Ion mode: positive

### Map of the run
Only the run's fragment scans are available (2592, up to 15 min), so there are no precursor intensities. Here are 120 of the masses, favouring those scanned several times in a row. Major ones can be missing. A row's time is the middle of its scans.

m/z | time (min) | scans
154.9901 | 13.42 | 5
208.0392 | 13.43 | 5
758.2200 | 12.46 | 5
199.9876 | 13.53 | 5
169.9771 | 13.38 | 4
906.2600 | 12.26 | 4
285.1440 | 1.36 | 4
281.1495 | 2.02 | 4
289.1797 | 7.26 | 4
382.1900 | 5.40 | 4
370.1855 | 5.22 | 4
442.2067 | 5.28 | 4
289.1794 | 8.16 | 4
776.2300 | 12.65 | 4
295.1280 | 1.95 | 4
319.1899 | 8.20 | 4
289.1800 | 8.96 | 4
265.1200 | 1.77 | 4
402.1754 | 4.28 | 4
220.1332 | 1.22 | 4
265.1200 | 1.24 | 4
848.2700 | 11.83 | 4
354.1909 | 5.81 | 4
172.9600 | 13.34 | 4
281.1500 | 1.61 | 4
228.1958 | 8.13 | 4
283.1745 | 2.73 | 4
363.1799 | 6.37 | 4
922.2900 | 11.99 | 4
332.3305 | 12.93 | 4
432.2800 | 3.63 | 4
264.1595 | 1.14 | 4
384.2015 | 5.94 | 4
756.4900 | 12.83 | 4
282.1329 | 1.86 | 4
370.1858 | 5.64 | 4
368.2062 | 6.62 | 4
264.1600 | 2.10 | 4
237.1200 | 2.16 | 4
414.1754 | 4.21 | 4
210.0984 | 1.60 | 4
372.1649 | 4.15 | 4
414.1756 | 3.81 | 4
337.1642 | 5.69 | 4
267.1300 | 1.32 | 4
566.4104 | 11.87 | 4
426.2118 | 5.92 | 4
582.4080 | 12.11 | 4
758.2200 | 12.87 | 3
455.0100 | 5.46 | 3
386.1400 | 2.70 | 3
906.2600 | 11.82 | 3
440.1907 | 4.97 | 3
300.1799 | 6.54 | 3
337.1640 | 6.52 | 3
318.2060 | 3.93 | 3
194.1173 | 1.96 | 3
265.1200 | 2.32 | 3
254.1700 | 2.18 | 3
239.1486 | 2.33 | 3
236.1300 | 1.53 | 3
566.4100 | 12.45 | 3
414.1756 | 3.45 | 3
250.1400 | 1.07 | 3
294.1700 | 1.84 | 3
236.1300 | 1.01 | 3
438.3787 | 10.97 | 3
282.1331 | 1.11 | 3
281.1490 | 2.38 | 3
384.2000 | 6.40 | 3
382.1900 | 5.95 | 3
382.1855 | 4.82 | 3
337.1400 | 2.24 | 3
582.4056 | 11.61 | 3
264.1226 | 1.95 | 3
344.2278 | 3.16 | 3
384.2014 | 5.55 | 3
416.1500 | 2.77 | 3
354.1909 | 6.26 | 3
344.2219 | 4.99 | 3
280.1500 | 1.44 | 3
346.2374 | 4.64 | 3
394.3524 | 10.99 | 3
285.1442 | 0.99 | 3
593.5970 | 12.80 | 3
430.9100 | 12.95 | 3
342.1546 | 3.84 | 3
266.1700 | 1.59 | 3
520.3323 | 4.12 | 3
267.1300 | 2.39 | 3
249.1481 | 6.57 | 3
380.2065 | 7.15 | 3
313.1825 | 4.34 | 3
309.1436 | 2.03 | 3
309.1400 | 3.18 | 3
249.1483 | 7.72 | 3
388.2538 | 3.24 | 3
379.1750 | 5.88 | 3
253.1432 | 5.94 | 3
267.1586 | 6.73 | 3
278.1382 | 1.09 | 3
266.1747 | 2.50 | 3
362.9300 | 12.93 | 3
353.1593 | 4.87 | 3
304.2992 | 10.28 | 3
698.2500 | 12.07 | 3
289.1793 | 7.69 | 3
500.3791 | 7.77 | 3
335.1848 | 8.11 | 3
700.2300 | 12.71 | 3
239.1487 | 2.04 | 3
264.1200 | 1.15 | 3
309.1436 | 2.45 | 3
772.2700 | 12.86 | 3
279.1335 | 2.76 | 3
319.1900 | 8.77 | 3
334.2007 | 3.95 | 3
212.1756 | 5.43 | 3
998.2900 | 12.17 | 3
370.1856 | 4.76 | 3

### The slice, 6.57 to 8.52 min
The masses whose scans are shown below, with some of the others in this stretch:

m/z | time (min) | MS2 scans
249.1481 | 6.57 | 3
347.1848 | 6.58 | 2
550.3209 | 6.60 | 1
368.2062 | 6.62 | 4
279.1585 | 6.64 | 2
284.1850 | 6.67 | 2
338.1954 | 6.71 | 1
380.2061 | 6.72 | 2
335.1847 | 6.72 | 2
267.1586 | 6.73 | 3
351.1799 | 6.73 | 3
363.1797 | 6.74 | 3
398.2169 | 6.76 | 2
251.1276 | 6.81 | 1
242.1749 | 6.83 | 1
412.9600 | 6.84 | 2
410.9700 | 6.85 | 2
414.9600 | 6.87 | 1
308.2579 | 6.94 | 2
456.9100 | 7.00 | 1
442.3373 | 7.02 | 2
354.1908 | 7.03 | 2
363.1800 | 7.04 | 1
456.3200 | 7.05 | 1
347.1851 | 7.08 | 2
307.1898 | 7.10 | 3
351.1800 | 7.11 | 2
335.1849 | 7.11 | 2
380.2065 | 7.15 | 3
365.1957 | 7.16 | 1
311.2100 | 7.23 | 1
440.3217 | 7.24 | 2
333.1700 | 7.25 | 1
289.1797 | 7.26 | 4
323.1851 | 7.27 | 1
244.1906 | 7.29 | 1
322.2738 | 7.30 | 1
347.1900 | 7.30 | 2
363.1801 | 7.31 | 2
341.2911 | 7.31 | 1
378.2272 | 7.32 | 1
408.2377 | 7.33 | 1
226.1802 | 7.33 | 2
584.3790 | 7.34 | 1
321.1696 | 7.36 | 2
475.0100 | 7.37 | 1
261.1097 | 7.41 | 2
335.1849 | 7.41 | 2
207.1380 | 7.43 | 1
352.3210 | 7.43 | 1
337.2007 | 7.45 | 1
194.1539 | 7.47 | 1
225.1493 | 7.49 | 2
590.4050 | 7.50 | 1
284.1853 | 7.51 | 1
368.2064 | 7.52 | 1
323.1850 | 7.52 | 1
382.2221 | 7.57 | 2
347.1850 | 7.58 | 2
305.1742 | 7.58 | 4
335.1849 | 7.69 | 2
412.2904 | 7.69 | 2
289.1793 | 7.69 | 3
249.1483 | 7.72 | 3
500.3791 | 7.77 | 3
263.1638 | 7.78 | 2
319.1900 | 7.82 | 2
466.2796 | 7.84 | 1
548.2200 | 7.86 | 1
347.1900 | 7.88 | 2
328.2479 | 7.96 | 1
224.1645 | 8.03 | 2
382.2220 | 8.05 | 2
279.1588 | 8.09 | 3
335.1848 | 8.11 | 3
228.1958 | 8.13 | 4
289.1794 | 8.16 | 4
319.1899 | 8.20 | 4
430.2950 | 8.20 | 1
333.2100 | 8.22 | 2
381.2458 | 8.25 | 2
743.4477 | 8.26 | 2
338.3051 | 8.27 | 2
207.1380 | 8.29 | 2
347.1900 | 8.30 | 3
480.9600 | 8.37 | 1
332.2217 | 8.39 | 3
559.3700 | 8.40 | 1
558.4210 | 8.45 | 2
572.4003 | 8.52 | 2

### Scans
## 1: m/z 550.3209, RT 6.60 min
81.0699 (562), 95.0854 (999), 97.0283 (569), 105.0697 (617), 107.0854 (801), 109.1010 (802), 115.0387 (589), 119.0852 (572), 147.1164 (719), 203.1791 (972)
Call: The ion is C26H48NO11+. (p = 1.00).
Peak formulas, by exact mass: 203.1791 = C15H23+ | 147.1164 = C11H15+ | 119.0852 = C9H11+ | 115.0387 = C5H7O3+ | 109.1010 = C8H13+ | 107.0854 = C8H11+ | 105.0697 = C8H9+ | 97.0283 = C5H5O2+ | 95.0854 = C7H11+ | 81.0699 = C6H9+

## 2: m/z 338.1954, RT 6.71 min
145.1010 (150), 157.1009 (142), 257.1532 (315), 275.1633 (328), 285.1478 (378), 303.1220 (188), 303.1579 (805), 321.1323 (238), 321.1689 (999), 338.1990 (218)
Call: The ion is C18H28NO5+. (p = 1.00).
Peak formulas, by exact mass: 338.1990 = C18H28NO5+ (precursor) | 321.1689 = C18H25O5+ (loss of NH3) | 303.1579 = C18H23O4+ (loss of H2O + NH3) | 285.1478 = C18H21O3+ (loss of 2 H2O + NH3) | 275.1633 = C17H23O3+ (loss of CH5NO2) | 257.1532 = C17H21O2+ | 157.1009 = C12H13+ | 145.1010 = C11H13+

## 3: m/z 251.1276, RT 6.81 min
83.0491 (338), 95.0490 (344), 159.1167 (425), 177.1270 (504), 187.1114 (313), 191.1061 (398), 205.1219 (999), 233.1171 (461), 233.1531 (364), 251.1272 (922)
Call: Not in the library, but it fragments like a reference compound (CC(C(=O)O)=C1CCC2(C)CCC(=O)C(C)C2C1=O) offset by -14.0157 = -CH2. Likely C14H18O4, observed as [M+H]+. The scaffold is a hypothesis.
Peak formulas, by exact mass: 251.1272 = C14H19O4+ (precursor) | 233.1171 = C14H17O3+ (loss of H2O) | 205.1219 = C13H17O2+ (loss of CH2O2) | 191.1061 = C12H15O2+ (loss of C2H4O2) | 187.1114 = C13H15O+ (loss of CH2O2 + H2O) | 177.1270 = C12H17O+ (loss of C2H2O3) | 159.1167 = C12H15+ (loss of C2H4O4) | 95.0490 = C6H7O+ | 83.0491 = C5H7O+

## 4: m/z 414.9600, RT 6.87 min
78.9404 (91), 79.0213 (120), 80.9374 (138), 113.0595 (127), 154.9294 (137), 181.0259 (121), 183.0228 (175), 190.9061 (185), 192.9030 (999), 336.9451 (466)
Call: Likely inorganic or metal-containing ion. (p = 0.80)

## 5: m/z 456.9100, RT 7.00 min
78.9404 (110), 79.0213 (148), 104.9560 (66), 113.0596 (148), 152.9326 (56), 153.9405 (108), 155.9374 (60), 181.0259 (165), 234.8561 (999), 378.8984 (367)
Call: Likely inorganic or metal-containing ion. (p = 0.80)

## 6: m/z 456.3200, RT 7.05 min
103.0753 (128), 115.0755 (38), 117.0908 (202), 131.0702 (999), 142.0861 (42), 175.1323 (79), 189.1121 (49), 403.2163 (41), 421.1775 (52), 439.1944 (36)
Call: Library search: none. Tentative formulas, best first: C27H42N3O3+, score 0.41. By mass alone: 131.0702 C6H11O3+, 117.0908 C6H13O2+, 103.0753 C5H11O2+.

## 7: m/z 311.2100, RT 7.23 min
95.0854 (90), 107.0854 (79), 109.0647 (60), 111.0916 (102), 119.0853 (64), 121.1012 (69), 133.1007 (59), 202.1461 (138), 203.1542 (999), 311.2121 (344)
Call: The ion is C20H27N2O+. (p = 0.94).
Peak formulas, by exact mass: 311.2121 = C20H27N2O+ (precursor) | 203.1542 = C13H19N2+ | 202.1461 = C13H18N2+• | 133.1007 = C10H13+ | 121.1012 = C9H13+ | 119.0853 = C9H11+ | 111.0916 = C6H11N2+ | 109.0647 = C7H9O+ | 107.0854 = C8H11+ | 95.0854 = C7H11+

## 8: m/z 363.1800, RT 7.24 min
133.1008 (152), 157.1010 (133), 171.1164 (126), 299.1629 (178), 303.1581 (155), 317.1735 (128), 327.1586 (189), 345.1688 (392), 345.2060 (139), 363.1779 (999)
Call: The ion is C20H27O6+. (p = 1.00).
Peak formulas, by exact mass: 363.1779 = C20H27O6+ (precursor) | 345.1688 = C20H25O5+ (loss of H2O) | 327.1586 = C20H23O4+ (loss of 2 H2O) | 317.1735 = C19H25O4+ (loss of CH2O2) | 303.1581 = C18H23O4+ (loss of C2H4O2) | 299.1629 = C19H23O3+ (loss of CH2O2 + H2O) | 171.1164 = C13H15+ | 157.1010 = C12H13+ | 133.1008 = C10H13+

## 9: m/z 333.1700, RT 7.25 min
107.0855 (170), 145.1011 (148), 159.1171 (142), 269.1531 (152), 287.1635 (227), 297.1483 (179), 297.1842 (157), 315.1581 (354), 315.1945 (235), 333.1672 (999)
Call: The ion is C19H25O5+. (p = 1.00).
Peak formulas, by exact mass: 333.1672 = C19H25O5+ (precursor) | 315.1581 = C19H23O4+ (loss of H2O) | 297.1483 = C19H21O3+ (loss of 2 H2O) | 287.1635 = C18H23O3+ (loss of CH2O2) | 269.1531 = C18H21O2+ (loss of CH2O2 + H2O) | 159.1171 = C12H15+ | 145.1011 = C11H13+ | 107.0855 = C8H11+

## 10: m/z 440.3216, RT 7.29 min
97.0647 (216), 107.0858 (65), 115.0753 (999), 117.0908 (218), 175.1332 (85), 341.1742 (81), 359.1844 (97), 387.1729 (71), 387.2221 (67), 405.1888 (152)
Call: C21H46NO8+; most likely C21H42O8 as [M+NH4]+. No structure assigned. (p = 0.93).
Peak formulas, by exact mass: 175.1332 = C9H19O3+ | 117.0908 = C6H13O2+ | 115.0753 = C6H11O2+ | 107.0858 = C8H11+ | 97.0647 = C6H9O+

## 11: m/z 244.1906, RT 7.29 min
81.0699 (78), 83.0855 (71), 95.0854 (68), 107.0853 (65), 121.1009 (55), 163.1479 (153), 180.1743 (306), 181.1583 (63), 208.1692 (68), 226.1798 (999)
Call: C13H26NO3+; most likely C13H25NO3 as [M+H]+. No structure assigned. (p = 0.99).
Peak formulas, by exact mass: 226.1798 = C13H24NO2+ (loss of H2O) | 208.1692 = C13H22NO+ (loss of 2 H2O) | 181.1583 = C12H21O+ (loss of CH5NO2) | 180.1743 = C12H22N+ (loss of CH2O2 + H2O) | 163.1479 = C12H19+ | 121.1009 = C9H13+ | 107.0853 = C8H11+ | 95.0854 = C7H11+ | 83.0855 = C6H11+ | 81.0699 = C6H9+
Structure candidates for C13H25NO3 [M+H]+, most likely first: 13-amino-13-oxotridecanoic acid, NC(=O)CCCCCCCCCCCC(=O)O (in silico): 21% | none of these: 79%

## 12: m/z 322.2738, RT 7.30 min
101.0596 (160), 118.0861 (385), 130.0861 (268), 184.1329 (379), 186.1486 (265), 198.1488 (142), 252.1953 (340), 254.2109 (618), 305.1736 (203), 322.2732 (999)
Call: The ion is C20H36NO2+. (p = 0.91).
Peak formulas, by exact mass: 322.2732 = C20H36NO2+ (precursor) | 254.2109 = C15H28NO2+ (loss of C5H8) | 252.1953 = C15H26NO2+ (loss of C5H10) | 198.1488 = C11H20NO2+ | 186.1486 = C10H20NO2+ | 184.1329 = C10H18NO2+ | 130.0861 = C6H12NO2+ | 118.0861 = C5H12NO2+ | 101.0596 = C5H9O2+

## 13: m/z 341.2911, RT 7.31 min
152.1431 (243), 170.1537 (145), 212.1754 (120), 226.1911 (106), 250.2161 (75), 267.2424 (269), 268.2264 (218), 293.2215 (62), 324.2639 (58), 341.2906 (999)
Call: C18H37N4O2+; most likely C18H36N4O2 as [M+H]+. No structure assigned. (p = 0.79).
Peak formulas, by exact mass: 341.2906 = C18H37N4O2+ (precursor) | 324.2639 = C18H34N3O2+ (loss of NH3) | 268.2264 = C16H30NO2+ (loss of C2H7N3) | 267.2424 = C16H31N2O+ (loss of C2H6N2O) | 250.2161 = C16H28NO+ (loss of C2H9N3O) | 226.1911 = C12H24N3O+ | 212.1754 = C11H22N3O+ | 170.1537 = C10H20NO+ | 152.1431 = C10H18N+

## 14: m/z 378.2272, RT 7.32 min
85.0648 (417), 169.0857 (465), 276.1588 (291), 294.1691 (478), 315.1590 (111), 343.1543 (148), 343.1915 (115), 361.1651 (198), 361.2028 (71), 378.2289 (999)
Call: The ion is C21H32NO5+. (p = 0.99).
Peak formulas, by exact mass: 378.2289 = C21H32NO5+ (precursor) | 315.1590 = C19H23O4+ | 294.1691 = C16H24NO4+ (loss of C5H8O) | 276.1588 = C16H22NO3+ | 169.0857 = C9H13O3+ | 85.0648 = C5H9O+

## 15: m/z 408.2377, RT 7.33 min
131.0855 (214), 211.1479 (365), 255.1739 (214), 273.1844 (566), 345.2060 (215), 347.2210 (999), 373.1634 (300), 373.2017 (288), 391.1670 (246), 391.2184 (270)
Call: C22H34NO6+; most likely C22H30O6 as [M+NH4]+. No structure assigned. (p = 0.96).
Peak formulas, by exact mass: 373.2017 = C22H29O5+ (loss of H2O + NH3) | 347.2210 = C21H31O4+ (loss of CH3NO2) | 345.2060 = C21H29O4+ (loss of CH5NO2) | 273.1844 = C18H25O2+ | 255.1739 = C18H23O+ | 211.1479 = C16H19+ | 131.0855 = C10H11+

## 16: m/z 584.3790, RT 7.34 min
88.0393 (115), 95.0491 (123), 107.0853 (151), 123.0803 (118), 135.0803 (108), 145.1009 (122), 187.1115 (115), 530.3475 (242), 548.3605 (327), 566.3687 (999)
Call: C31H54NO9+; most likely C31H53NO9 as [M+H]+. No structure assigned. (p = 0.70).
Peak formulas, by exact mass: 566.3687 = C31H52NO8+ (loss of H2O) | 530.3475 = C31H48NO6+ (loss of 3 H2O) | 187.1115 = C13H15O+ | 145.1009 = C11H13+ | 135.0803 = C9H11O+ | 123.0803 = C8H11O+ | 107.0853 = C8H11+ | 95.0491 = C6H7O+ | 88.0393 = C3H6NO2+

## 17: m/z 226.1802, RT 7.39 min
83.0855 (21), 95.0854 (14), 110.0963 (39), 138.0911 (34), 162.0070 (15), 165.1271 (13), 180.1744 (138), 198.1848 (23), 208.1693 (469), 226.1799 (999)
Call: Elutes with scan 11, and the two masses fit one molecule, C13H25NO3, as [M+H]+ there and [M+H-H2O]+ here. The ion is then C13H24NO2+.
Peak formulas, by exact mass: 226.1799 = C13H24NO2+ (precursor) | 208.1693 = C13H22NO+ (loss of H2O) | 198.1848 = C12H24NO+ (loss of CO) | 180.1744 = C12H22N+ (loss of CH2O2) | 138.0911 = C8H12NO+ (loss of C5H12O) | 110.0963 = C7H12N+ | 83.0855 = C6H11+

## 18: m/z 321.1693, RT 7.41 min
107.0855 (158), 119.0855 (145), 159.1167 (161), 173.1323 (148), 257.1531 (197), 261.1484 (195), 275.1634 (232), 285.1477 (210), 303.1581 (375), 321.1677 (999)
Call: C18H25O5+; most likely C18H24O5 as [M+H]+. No structure assigned. (p = 0.90).
Peak formulas, by exact mass: 321.1677 = C18H25O5+ (precursor) | 303.1581 = C18H23O4+ (loss of H2O) | 285.1477 = C18H21O3+ (loss of 2 H2O) | 275.1634 = C17H23O3+ (loss of CH2O2) | 261.1484 = C16H21O3+ (loss of C2H4O2) | 257.1531 = C17H21O2+ (loss of CH2O2 + H2O) | 173.1323 = C13H17+ | 159.1167 = C12H15+ | 119.0855 = C9H11+ | 107.0855 = C8H11+

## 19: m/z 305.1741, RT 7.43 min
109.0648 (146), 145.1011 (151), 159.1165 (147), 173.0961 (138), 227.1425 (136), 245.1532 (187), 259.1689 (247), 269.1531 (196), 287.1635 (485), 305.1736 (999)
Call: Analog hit: parthenolide | C=C1C(=O)OC2C1CCC(C)=CCCC1(C)OC21 | [M+H]+ | delta +56.0262 | +C3H4O. So [M+H]+ of C18H24O4. The formula is firmer than the structure.
Peak formulas, by exact mass: 305.1736 = C18H25O4+ (precursor) | 287.1635 = C18H23O3+ (loss of H2O) | 269.1531 = C18H21O2+ (loss of 2 H2O) | 259.1689 = C17H23O2+ (loss of CH2O2) | 245.1532 = C16H21O2+ (loss of C2H4O2) | 227.1425 = C16H19O+ (loss of C2H6O3) | 173.0961 = C12H13O+ | 159.1165 = C12H15+ | 145.1011 = C11H13+ | 109.0648 = C7H9O+

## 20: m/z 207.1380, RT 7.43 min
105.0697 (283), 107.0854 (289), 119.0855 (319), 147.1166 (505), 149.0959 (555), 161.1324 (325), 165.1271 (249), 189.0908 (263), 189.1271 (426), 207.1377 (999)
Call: The ion is C13H19O2+. (p = 1.00).
Peak formulas, by exact mass: 207.1377 = C13H19O2+ (precursor) | 189.1271 = C13H17O+ (loss of H2O) | 165.1271 = C11H17O+ (loss of C2H2O) | 161.1324 = C12H17+ (loss of CH2O2) | 149.0959 = C10H13O+ (loss of C3H6O) | 147.1166 = C11H15+ (loss of C2H4O2) | 119.0855 = C9H11+ (loss of C4H8O2) | 107.0854 = C8H11+ | 105.0697 = C8H9+

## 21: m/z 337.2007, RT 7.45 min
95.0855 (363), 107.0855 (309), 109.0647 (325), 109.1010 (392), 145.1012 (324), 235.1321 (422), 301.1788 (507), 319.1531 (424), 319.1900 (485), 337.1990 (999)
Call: The ion is C19H29O5+. (p = 1.00).
Peak formulas, by exact mass: 337.1990 = C19H29O5+ (precursor) | 319.1900 = C19H27O4+ (loss of H2O) | 301.1788 = C19H25O3+ (loss of 2 H2O) | 235.1321 = C14H19O3+ | 145.1012 = C11H13+ | 109.1010 = C8H13+ | 109.0647 = C7H9O+ | 107.0855 = C8H11+ | 95.0855 = C7H11+

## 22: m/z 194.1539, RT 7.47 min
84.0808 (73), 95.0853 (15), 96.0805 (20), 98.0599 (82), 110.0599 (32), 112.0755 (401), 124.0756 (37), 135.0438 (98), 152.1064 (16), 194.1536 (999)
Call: The ion is C12H20NO+. (p = 1.00).
Peak formulas, by exact mass: 194.1536 = C12H20NO+ (precursor) | 124.0756 = C7H10NO+ (loss of C5H10) | 112.0755 = C6H10NO+ (loss of C6H10) | 110.0599 = C6H8NO+ (loss of C6H12) | 98.0599 = C5H8NO+ (loss of C7H12) | 96.0805 = C6H10N+ (loss of C6H10O) | 84.0808 = C5H10N+

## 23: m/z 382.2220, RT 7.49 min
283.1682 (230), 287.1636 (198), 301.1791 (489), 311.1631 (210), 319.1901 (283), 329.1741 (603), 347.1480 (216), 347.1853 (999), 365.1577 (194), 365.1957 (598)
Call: C20H32NO6+; most likely C20H28O6 as [M+NH4]+. No structure assigned. (p = 0.98).
Peak formulas, by exact mass: 365.1957 = C20H29O6+ (loss of NH3) | 347.1853 = C20H27O5+ (loss of H2O + NH3) | 329.1741 = C20H25O4+ (loss of 2 H2O + NH3) | 319.1901 = C19H27O4+ (loss of CH5NO2) | 311.1631 = C20H23O3+ | 301.1791 = C19H25O3+ | 287.1636 = C18H23O3+ | 283.1682 = C19H23O2+

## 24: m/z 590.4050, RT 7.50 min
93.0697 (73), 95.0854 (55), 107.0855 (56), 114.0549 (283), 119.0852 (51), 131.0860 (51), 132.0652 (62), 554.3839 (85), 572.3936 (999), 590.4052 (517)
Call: The ion is C34H56NO7+. (p = 1.00).
Peak formulas, by exact mass: 590.4052 = C34H56NO7+ (precursor) | 572.3936 = C34H54NO6+ (loss of H2O) | 554.3839 = C34H52NO5+ (loss of 2 H2O) | 132.0652 = C5H10NO3+ | 131.0860 = C10H11+ | 119.0852 = C9H11+ | 114.0549 = C5H8NO2+ | 107.0855 = C8H11+ | 95.0854 = C7H11+ | 93.0697 = C7H9+

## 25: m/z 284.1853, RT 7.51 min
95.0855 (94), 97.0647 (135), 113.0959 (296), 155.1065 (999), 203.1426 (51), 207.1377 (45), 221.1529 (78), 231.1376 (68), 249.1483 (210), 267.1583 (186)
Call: C15H26NO4+; most likely C15H22O4 as [M+NH4]+. No structure assigned. (p = 0.95).
Peak formulas, by exact mass: 267.1583 = C15H23O4+ (loss of NH3) | 249.1483 = C15H21O3+ (loss of H2O + NH3) | 231.1376 = C15H19O2+ (loss of 2 H2O + NH3) | 221.1529 = C14H21O2+ (loss of CH5NO2) | 207.1377 = C13H19O2+ (loss of C2H7NO2) | 203.1426 = C14H19O+ | 155.1065 = C9H15O2+ | 113.0959 = C7H13O+ | 97.0647 = C6H9O+ | 95.0855 = C7H11+

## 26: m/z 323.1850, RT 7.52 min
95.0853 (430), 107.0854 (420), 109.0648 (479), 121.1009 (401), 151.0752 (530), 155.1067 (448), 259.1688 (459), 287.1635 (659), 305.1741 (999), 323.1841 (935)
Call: C18H27O5+; most likely C18H26O5 as [M+H]+. No structure assigned. (p = 0.83).
Peak formulas, by exact mass: 323.1841 = C18H27O5+ (precursor) | 305.1741 = C18H25O4+ (loss of H2O) | 287.1635 = C18H23O3+ (loss of 2 H2O) | 259.1688 = C17H23O2+ (loss of CH2O2 + H2O) | 155.1067 = C9H15O2+ | 151.0752 = C9H11O2+ | 121.1009 = C9H13+ | 109.0648 = C7H9O+ | 107.0854 = C8H11+ | 95.0853 = C7H11+
Structure candidates for C18H26O5 [M+H]+, most likely first: CC(C=CC1(O)C2(C)COC1(C)CC(=O)C2)=CC(C)(C)C(=O)O: 8% | C=C1COC2OC3OC4(C)CCC5C(C)CCC(C12C)C35OO4: 3% | none of these: 89%

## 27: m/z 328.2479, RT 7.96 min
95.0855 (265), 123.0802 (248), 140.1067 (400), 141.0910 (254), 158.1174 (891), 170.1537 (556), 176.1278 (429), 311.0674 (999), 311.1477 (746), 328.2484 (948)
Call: C18H34NO4+; most likely C18H33NO4 as [M+H]+. No structure assigned. A better scan would help confirm this. (p = 0.81).
Peak formulas, by exact mass: 328.2484 = C18H34NO4+ (precursor) | 176.1278 = C8H18NO3+ | 170.1537 = C10H20NO+ | 158.1174 = C8H16NO2+ | 141.0910 = C8H13O2+ | 140.1067 = C8H14NO+ | 123.0802 = C8H11O+ | 95.0855 = C7H11+

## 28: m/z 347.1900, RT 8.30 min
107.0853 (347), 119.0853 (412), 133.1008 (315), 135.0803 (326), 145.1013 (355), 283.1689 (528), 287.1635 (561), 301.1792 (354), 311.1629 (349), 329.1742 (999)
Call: Likely calcium adduct ion: CaC16H34NO2Cl+. (p = 0.64)

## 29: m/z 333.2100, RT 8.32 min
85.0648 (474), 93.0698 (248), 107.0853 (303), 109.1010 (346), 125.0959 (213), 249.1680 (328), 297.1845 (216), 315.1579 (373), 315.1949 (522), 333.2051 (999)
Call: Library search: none. Formula: undetermined. By mass alone: 125.0959 C8H13O+, 109.1010 C8H13+, 107.0853 C8H11+, 93.0698 C7H9+, 85.0648 C5H9O+.

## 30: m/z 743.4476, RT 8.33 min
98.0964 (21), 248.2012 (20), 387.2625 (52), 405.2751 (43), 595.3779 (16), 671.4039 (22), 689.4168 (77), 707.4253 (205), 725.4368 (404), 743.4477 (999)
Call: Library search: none. Tentative formulas, best first: C41H63N2O10+, score 0.58. The first would be C41H62N2O10 as [M+H]+. If C41H63N2O10+: peaks explained: 725.4368 C41H61N2O9+, 707.4253 C41H59N2O8+, 689.4168 C41H57N2O7+, 671.4039 C41H55N2O6+, 405.2751 C23H37N2O4+, 387.2625 C23H35N2O3+, 248.2012 C16H26NO+, 98.0964 C6H12N+. Neutral losses: H2O to 725.4368, 2 H2O to 707.4253, 3 H2O to 689.4168.

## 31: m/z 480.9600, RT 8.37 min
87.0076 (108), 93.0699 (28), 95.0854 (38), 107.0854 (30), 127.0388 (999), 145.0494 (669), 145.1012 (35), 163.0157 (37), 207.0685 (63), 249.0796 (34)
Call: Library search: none. Tentative formulas, best first: C11H15O15P2S+, score 0.52. If C11H15O15P2S+: peaks explained: 207.0685 C8H15O4S+, 145.0494 C6H9O4+, 127.0388 C6H7O3+, 87.0076 C3H3O3+.

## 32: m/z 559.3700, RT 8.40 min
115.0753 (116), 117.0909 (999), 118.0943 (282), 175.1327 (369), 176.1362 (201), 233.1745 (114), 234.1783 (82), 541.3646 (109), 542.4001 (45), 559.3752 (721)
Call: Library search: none. Formula: undetermined. By mass alone: 117.0909 C6H13O2+, 115.0753 C6H11O2+.

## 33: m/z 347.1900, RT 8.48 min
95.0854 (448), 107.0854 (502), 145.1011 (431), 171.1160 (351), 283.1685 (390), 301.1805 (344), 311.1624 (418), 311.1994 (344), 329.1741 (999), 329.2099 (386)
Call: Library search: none. Formula: undetermined. By mass alone: 145.1011 C11H13+, 107.0854 C8H11+, 95.0854 C7H11+.

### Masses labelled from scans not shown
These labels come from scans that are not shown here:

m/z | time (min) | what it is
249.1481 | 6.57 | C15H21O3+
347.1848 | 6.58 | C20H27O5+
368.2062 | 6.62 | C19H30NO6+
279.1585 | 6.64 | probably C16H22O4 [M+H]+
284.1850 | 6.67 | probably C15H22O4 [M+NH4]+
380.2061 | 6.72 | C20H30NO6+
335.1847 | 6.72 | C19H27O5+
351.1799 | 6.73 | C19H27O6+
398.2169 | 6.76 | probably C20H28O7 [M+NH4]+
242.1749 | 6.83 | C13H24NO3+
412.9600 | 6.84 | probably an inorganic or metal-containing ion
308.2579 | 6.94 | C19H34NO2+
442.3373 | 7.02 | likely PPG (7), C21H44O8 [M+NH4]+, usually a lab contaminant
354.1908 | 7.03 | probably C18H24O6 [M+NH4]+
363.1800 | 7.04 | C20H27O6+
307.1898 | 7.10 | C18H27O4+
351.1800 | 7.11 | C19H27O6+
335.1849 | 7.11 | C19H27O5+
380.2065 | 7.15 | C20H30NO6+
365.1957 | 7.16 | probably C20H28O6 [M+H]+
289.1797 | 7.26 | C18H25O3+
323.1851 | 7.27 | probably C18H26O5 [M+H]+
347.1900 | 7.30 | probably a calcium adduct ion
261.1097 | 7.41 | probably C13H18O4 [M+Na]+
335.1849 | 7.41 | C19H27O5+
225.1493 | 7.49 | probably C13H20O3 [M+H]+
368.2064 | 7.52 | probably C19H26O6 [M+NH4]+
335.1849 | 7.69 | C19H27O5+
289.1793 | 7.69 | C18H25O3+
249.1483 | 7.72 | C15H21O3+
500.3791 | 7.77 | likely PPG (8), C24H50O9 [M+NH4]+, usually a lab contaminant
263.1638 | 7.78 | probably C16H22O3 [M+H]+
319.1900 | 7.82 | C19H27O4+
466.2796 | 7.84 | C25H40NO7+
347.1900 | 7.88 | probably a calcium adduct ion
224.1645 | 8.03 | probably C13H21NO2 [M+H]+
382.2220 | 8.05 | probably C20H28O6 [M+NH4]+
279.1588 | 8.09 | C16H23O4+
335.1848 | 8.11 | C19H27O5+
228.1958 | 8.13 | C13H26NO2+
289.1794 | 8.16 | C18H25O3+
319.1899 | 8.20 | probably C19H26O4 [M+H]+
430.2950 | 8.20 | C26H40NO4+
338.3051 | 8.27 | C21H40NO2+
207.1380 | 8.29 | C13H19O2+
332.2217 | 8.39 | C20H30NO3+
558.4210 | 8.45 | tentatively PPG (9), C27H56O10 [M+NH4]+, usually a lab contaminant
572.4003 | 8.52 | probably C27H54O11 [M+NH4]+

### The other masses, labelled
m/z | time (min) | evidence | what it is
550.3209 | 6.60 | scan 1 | C26H48NO11+
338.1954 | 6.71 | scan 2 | C18H28NO5+
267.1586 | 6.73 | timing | probably [M+H]+ of the molecule that gives 284.1850 (C15H22O4)
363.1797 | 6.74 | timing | probably [M+H-H2O]+ of the molecule that gives 398.2169 (C20H28O7)
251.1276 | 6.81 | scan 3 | probably C14H18O4 [M+H]+
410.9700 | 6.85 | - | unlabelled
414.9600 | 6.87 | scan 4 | probably an inorganic or metal-containing ion
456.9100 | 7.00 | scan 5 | probably an inorganic or metal-containing ion
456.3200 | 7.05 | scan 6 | unlabelled
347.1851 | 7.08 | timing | probably [M+H-H2O]+ of the molecule that gives 365.1957 (C20H28O6)
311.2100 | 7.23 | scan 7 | C20H27N2O+
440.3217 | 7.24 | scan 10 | probably C21H42O8 [M+NH4]+
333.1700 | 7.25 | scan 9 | C19H25O5+
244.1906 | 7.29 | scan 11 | probably C13H25NO3 [M+H]+
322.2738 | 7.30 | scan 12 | C20H36NO2+
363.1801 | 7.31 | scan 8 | C20H27O6+
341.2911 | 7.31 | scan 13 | probably C18H36N4O2 [M+H]+
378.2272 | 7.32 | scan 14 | C21H32NO5+
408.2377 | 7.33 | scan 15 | probably C22H30O6 [M+NH4]+
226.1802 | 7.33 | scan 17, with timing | probably [M+H-H2O]+ of the molecule that gives 244.1906 (C13H25NO3)
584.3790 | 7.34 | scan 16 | probably C31H53NO9 [M+H]+
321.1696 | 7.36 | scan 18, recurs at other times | probably C18H24O5 [M+H]+ (perhaps background, or a peak's tail)
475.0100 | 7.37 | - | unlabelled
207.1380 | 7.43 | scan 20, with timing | probably [M+H-H2O]+ of the molecule that gives 225.1493 (C13H20O3)
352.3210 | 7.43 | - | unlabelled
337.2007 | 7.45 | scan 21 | C19H29O5+
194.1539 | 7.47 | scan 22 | C12H20NO+
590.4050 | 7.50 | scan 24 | C34H56NO7+
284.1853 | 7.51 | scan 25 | probably C15H22O4 [M+NH4]+
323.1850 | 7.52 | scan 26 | probably C18H26O5 [M+H]+
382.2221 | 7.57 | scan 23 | probably C20H28O6 [M+NH4]+
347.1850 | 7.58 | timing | probably [M+H-H2O]+ of the molecule that gives 382.2221 (C20H28O6)
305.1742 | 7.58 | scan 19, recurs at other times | probably C18H24O4 [M+H]+ (perhaps background, or a peak's tail)
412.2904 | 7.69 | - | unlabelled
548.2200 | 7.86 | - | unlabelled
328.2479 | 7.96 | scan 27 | probably C18H33NO4 [M+H]+
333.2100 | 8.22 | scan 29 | unlabelled
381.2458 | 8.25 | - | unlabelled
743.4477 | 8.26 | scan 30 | unlabelled
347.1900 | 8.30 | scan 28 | probably a calcium adduct ion
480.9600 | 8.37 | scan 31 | unlabelled
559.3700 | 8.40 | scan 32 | unlabelled

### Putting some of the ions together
- At 6.67 min, 2 masses probably come from one molecule, C15H22O4: 284.1850 [M+NH4]+ and 267.1586 [M+H]+.
- At 6.76 min, 2 masses probably come from one molecule, C20H28O7: 398.2169 [M+NH4]+ and 363.1797 [M+H-H2O]+.
- At 7.16 min, 2 masses probably come from one molecule, C20H28O6: 365.1957 [M+H]+ and 347.1851 [M+H-H2O]+.
- At 7.29 min, 2 masses probably come from one molecule, C13H25NO3: 244.1906 [M+H]+ and 226.1802 [M+H-H2O]+.
- At 7.49 min, 2 masses probably come from one molecule, C13H20O3: 225.1493 [M+H]+ and 207.1380 [M+H-H2O]+.
- At 7.57 min, 2 masses probably come from one molecule, C20H28O6: 382.2221 [M+NH4]+ and 347.1850 [M+H-H2O]+.